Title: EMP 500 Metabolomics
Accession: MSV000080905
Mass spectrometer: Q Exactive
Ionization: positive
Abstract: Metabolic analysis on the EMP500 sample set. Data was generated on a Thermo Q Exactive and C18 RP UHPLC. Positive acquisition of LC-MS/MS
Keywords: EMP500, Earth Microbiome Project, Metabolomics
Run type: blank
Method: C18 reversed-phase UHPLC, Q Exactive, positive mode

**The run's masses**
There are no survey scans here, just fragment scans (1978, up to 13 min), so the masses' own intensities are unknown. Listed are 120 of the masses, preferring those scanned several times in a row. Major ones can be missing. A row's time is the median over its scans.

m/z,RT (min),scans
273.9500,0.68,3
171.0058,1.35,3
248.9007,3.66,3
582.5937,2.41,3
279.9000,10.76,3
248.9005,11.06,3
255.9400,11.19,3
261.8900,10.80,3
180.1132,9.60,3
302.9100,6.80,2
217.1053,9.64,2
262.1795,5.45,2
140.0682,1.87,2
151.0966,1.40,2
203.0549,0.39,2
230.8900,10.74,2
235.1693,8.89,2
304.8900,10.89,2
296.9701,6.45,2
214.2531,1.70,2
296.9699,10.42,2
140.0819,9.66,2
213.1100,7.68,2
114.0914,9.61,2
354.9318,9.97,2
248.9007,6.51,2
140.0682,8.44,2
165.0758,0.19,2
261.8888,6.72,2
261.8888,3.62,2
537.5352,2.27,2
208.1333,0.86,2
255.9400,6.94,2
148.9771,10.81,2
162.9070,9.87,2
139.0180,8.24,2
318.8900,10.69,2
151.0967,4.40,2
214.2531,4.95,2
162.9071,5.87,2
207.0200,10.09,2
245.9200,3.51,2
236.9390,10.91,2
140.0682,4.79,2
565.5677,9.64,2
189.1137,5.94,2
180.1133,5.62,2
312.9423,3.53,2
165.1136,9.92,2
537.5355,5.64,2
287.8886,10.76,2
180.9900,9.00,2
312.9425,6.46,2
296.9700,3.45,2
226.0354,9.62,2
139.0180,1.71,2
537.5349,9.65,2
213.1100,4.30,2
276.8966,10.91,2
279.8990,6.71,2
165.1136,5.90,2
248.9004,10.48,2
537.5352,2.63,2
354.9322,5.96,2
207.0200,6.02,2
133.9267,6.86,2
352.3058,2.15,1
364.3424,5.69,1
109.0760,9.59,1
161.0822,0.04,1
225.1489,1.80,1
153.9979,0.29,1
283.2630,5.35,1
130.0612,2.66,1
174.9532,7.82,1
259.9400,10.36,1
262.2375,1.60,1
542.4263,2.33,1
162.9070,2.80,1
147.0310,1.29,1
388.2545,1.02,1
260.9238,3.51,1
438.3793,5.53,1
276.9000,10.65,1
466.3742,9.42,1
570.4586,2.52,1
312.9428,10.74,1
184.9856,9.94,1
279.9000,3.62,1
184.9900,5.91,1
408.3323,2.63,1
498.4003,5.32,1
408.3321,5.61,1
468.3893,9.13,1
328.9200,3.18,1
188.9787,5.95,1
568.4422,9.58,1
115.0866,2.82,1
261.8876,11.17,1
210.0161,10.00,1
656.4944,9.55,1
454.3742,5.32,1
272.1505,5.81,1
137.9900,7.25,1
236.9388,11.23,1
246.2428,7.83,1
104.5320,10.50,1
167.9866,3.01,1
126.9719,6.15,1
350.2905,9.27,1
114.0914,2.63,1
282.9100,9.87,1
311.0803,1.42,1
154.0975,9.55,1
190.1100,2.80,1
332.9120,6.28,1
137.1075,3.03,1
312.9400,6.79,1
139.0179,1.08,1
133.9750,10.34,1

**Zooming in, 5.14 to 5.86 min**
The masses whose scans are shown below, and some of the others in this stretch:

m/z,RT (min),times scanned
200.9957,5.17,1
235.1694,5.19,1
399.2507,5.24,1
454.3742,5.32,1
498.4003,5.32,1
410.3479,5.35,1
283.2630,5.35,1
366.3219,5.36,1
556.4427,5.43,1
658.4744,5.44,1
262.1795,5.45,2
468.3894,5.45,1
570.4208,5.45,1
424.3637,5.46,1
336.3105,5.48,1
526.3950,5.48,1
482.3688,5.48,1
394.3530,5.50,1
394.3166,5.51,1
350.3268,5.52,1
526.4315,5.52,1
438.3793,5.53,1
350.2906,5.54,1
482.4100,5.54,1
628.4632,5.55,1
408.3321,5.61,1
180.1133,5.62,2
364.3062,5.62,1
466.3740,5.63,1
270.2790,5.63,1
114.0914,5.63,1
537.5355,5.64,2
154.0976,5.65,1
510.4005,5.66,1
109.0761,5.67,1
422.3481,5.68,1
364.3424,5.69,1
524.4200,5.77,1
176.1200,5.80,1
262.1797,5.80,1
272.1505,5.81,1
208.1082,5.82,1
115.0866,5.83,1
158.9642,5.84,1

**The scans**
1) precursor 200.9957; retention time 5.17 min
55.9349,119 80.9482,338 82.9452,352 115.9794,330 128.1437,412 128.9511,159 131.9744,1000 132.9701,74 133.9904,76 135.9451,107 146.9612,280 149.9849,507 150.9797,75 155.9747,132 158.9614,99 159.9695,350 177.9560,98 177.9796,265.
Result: Likely inorganic or metal-containing ion.

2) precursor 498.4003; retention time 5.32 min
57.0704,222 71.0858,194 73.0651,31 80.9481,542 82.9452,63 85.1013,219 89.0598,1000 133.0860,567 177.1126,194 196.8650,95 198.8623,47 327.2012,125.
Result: Ion C25H56NO8+, likely [M+NH4]+ of C25H52O8; structure open. Class: Organooxygen compounds.
Assigned peaks: 327.2012: C14H31O8+ loss of C11H25N | 177.1126: C8H17O4+ | 133.0860: C6H13O3+ | 89.0598: C4H9O2+ | 85.1013: C6H13+ | 71.0858: C5H11+ | 57.0704: C4H9+

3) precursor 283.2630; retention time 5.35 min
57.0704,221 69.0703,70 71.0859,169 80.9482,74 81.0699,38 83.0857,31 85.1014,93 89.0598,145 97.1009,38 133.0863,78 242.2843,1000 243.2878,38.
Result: Tentative composition C18H35O2+. Some main peaks are unassigned, so the spectrum may be mixed.

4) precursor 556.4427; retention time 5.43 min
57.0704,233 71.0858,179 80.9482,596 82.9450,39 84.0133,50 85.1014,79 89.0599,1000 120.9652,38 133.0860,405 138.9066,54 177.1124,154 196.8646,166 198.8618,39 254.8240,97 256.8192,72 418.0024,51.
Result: Tentatively Octaethylene glycol monododecyl ether, CCCCCCCCCCCCOCCOCCOCCOCCOCCOCCOCCOCCO or a related isomer (C28H58O9, [M+NH4]+). Class: Organooxygen compounds.
Ranked candidates for C28H58O9 [M+NH4]+: Octaethylene glycol monododecyl ether, CCCCCCCCCCCCOCCOCCOCCOCCOCCOCCOCCOCCO (41%) | none of these (59%)
Assigned peaks: 177.1124: C8H17O4+ | 133.0860: C6H13O3+ | 89.0599: C4H9O2+ | 85.1014: C6H13+ | 71.0858: C5H11+ | 57.0704: C4H9+

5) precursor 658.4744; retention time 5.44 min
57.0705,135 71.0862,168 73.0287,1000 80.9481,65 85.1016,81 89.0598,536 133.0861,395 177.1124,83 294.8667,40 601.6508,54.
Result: Tentative composition C32H68NO12+.
Assigned peaks: 177.1124: C8H17O4+ | 133.0861: C6H13O3+ | 89.0598: C4H9O2+ | 85.1016: C6H13+ | 73.0287: C3H5O2+ | 71.0862: C5H11+ | 57.0705: C4H9+

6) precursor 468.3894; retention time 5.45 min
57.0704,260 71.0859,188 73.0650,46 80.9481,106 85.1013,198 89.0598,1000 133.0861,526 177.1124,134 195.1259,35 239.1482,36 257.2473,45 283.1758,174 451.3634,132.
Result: Tentatively Hexaethylene glycol monododecyl ether, CCCCCCCCCCCCOCCOCCOCCOCCOCCOCCO or a related isomer (C24H50O7, [M+NH4]+). Class: Organooxygen compounds.
Ranked candidates for C24H50O7 [M+NH4]+: Hexaethylene glycol monododecyl ether, CCCCCCCCCCCCOCCOCCOCCOCCOCCOCCO (34%) | none of these (66%)
Assigned peaks: 451.3634: C24H51O7+ loss of NH3 | 283.1758: C12H27O7+ loss of C12H27N | 257.2473: C16H33O2+ | 85.1013: C6H13+ | 73.0650: C4H9O+ | 71.0859: C5H11+ | 57.0704: C4H9+

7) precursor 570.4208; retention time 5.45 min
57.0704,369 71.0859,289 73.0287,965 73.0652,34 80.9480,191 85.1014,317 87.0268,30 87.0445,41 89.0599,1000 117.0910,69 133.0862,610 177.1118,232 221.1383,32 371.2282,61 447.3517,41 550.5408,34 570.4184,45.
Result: Ion C28H60NO10+, likely [M+NH4]+ of C28H56O10; structure open.
Ranked candidates for C28H56O10 [M+NH4]+: CCCCCCCCCCCC(=O)OCCOCCOCCOCCOCCOCCOCCOCCO (25%) | none of these (75%)
Assigned peaks: 570.4184: C28H60NO10+ precursor | 371.2282: C16H35O9+ loss of C12H25NO | 177.1118: C8H17O4+ | 133.0862: C6H13O3+ | 117.0910: C6H13O2+ | 89.0599: C4H9O2+ | 87.0445: C4H7O2+ | 85.1014: C6H13+ | 73.0287: C3H5O2+ | 71.0859: C5H11+ | 57.0704: C4H9+

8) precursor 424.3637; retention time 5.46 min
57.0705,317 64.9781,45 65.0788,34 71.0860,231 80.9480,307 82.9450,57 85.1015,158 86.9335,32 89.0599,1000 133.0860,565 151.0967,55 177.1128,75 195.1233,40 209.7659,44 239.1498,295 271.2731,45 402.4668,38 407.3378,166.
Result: [M+NH4]+ of C22H46O6: Laureth-5, CCCCCCCCCCCCOCCOCCOCCOCCOCCO, or an isomer much like it. Class: Organooxygen compounds.
Ranked candidates for C22H46O6 [M+NH4]+: Laureth-5, CCCCCCCCCCCCOCCOCCOCCOCCOCCO (34%) | CCCCCC(C)CCCCCOCCOCCOCCOCCOCCO (7%) | CCCCCCCCC(C)CCOCCOCCOCCOCCOCCO (6%) | CCCCCCC(C)CCCCOCCOCCOCCOCCOCCO (3%) | none of these (50%)
Assigned peaks: 407.3378: C22H47O6+ loss of NH3 | 239.1498: C10H23O6+ loss of C12H27N | 151.0967: C6H15O4+ | 85.1015: C6H13+ | 71.0860: C5H11+ | 57.0705: C4H9+

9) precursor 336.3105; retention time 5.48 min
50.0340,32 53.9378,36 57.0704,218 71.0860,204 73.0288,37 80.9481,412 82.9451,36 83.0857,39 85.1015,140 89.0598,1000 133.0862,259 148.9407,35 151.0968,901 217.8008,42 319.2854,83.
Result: [M+NH4]+ of C18H38O4: Triethylene Glycol Monododecyl Ether, CCCCCCCCCCCCOCCOCCOCCO, or an isomer much like it. Class: Organooxygen compounds.
Ranked candidates for C18H38O4 [M+NH4]+: Triethylene Glycol Monododecyl Ether, CCCCCCCCCCCCOCCOCCOCCO (38%) | 2-[2-(2-dodecan-2-yloxyethoxy)ethoxy]ethanol, CCCCCCCCCCC(C)OCCOCCOCCO (5%) | 2-[2-(2-dodecan-3-yloxyethoxy)ethoxy]ethanol, CCCCCCCCCC(CC)OCCOCCOCCO (4%) | none of these (53%)
Assigned peaks: 319.2854: C18H39O4+ loss of NH3 | 151.0968: C6H15O4+ loss of C12H27N | 85.1015: C6H13+ | 71.0860: C5H11+ | 57.0704: C4H9+

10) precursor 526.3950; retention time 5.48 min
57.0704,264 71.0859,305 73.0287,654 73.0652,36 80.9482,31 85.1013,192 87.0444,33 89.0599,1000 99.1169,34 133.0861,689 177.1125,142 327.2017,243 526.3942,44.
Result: Ion C26H56NO9+, likely [M+NH4]+ of C26H52O9; structure open. Class: Carboxylic acids and derivatives.
Ranked candidates for C26H52O9 [M+NH4]+: CCCCCCCCCCCOCCOCCOCCOCCOCCOCCOCCOC=O (in silico) (9%) | CCCCCCCCCCCC(=O)OCCOCCOCCOCCOCCOCCOCCO (6%) | none of these (85%)
Assigned peaks: 526.3942: C26H56NO9+ precursor | 327.2017: C14H31O8+ loss of C12H25NO | 177.1125: C8H17O4+ | 133.0861: C6H13O3+ | 89.0599: C4H9O2+ | 85.1013: C6H13+ | 73.0287: C3H5O2+ | 71.0859: C5H11+ | 57.0704: C4H9+

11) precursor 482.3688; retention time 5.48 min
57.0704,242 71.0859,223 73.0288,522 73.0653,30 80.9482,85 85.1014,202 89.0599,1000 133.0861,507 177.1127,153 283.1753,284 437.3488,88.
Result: Ion C24H52NO8+, likely [M+NH4]+ of C24H48O8; structure open. Class: Carboxylic acids and derivatives.
Ranked candidates for C24H48O8 [M+NH4]+: CCCCCCCCCCCOCCOCCOCCOCCOCCOCCOC=O (in silico) (6%) | CCCCCCCCCCCC(=O)OCCOCCOCCOCCOCCOCCO (4%) | none of these (90%)
Assigned peaks: 437.3488: C23H49O7+ loss of CH3NO | 283.1753: C12H27O7+ loss of C12H25NO | 177.1127: C8H17O4+ | 133.0861: C6H13O3+ | 89.0599: C4H9O2+ | 85.1014: C6H13+ | 73.0288: C3H5O2+ | 71.0859: C5H11+ | 57.0704: C4H9+

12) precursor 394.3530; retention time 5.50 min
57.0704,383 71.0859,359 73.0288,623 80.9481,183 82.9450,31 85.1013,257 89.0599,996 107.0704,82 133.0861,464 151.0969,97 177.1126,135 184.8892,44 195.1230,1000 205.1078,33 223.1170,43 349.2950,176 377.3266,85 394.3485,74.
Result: Ion C21H48NO5+, likely [M+NH4]+ of C21H44O5; structure open. Class: Organooxygen compounds.
Assigned peaks: 394.3485: C21H48NO5+ precursor | 377.3266: C21H45O5+ loss of NH3 | 349.2950: C19H41O5+ loss of C2H7N | 195.1230: C8H19O5+ loss of C13H29N | 151.0969: C6H15O4+ | 107.0704: C4H11O3+ | 85.1013: C6H13+ | 73.0288: C3H5O2+ | 71.0859: C5H11+ | 57.0704: C4H9+

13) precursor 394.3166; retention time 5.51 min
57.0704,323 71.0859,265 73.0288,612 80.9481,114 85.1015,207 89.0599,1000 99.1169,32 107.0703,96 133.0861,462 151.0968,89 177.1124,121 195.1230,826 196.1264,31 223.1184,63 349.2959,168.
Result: Ion C20H44NO6+, likely [M+NH4]+ of C20H40O6; structure open. Class: Carboxylic acids and derivatives.
Assigned peaks: 349.2959: C19H41O5+ loss of CH3NO | 223.1184: C9H19O6+ loss of C11H25N | 195.1230: C8H19O5+ loss of C12H25NO | 177.1124: C8H17O4+ | 151.0968: C6H15O4+ | 133.0861: C6H13O3+ | 107.0703: C4H11O3+ | 89.0599: C4H9O2+ | 85.1015: C6H13+ | 73.0288: C3H5O2+ | 71.0859: C5H11+ | 57.0704: C4H9+

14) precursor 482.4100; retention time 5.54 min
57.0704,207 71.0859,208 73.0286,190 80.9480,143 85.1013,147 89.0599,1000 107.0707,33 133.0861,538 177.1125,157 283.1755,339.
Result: Unknown.

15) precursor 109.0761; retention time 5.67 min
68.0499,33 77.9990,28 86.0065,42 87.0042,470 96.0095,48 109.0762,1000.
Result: Ion C6H9N2+, likely [M+H]+ of C6H8N2; structure open.

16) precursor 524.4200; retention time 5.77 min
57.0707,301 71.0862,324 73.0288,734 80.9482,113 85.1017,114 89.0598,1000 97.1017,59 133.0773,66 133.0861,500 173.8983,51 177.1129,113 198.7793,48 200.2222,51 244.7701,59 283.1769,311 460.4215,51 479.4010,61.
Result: Unassigned.

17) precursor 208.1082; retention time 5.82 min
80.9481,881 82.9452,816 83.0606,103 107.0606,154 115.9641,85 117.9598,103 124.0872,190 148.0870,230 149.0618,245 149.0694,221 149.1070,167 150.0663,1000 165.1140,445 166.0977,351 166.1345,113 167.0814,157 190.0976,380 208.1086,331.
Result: Ion C10H14N3O2+, likely [M+H]+ of C10H13N3O2; structure open.

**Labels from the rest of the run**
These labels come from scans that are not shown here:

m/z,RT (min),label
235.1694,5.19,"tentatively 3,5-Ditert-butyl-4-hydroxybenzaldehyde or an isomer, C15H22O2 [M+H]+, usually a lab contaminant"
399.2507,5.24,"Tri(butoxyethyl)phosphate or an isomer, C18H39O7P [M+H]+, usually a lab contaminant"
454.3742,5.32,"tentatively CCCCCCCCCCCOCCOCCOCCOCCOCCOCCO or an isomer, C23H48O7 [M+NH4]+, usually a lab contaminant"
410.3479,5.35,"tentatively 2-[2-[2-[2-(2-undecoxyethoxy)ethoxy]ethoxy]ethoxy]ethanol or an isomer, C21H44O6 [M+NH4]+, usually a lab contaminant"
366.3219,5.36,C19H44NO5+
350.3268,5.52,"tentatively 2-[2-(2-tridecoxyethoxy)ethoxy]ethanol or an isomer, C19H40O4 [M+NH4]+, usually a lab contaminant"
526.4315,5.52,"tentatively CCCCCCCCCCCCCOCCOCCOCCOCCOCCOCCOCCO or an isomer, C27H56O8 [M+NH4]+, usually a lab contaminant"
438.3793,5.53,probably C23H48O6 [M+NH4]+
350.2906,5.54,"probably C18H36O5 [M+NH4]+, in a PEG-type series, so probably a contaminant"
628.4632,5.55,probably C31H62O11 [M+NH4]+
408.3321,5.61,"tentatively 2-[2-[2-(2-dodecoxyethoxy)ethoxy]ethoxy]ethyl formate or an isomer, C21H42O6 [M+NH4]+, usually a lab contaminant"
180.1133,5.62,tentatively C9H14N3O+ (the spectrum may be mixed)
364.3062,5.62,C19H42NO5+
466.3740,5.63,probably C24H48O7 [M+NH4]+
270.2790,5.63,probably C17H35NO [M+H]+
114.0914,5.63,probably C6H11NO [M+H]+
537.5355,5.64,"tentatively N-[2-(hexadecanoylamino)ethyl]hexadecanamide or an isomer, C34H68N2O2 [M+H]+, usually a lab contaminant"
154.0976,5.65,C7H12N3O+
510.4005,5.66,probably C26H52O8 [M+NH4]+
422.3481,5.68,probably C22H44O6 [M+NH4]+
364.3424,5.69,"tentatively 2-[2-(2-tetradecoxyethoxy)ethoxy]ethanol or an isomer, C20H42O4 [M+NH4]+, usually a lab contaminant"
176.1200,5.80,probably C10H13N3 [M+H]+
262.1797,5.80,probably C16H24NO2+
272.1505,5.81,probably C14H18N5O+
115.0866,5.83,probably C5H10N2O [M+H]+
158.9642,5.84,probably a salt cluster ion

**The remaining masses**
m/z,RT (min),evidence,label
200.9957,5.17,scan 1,probably an inorganic or metal-containing ion
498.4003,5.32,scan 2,probably C25H52O8 [M+NH4]+
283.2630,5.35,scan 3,tentatively C18H35O2+ (the spectrum may be mixed)
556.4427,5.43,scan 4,"tentatively Octaethylene glycol monododecyl ether or an isomer, C28H58O9 [M+NH4]+, usually a lab contaminant"
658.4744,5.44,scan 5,"tentatively C32H68NO12+, in a PEG-type series, so probably a contaminant"
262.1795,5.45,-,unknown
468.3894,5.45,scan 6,"tentatively Hexaethylene glycol monododecyl ether or an isomer, C24H50O7 [M+NH4]+, usually a lab contaminant"
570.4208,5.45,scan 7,"probably C28H56O10 [M+NH4]+, in a PEG-type series, so probably a contaminant"
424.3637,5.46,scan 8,"Laureth-5 or an isomer, C22H46O6 [M+NH4]+, usually a lab contaminant"
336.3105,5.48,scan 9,"Triethylene Glycol Monododecyl Ether or an isomer, C18H38O4 [M+NH4]+, usually a lab contaminant"
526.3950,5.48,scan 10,"probably C26H52O9 [M+NH4]+, in a PEG-type series, so probably a contaminant"
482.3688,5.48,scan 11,"probably C24H48O8 [M+NH4]+, in a PEG-type series, so probably a contaminant"
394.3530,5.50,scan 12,probably C21H44O5 [M+NH4]+
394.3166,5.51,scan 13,"probably C20H40O6 [M+NH4]+, in a PEG-type series, so probably a contaminant"
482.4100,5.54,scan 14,unknown
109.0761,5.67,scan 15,probably C6H8N2 [M+H]+
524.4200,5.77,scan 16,unknown
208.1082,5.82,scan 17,probably C10H13N3O2 [M+H]+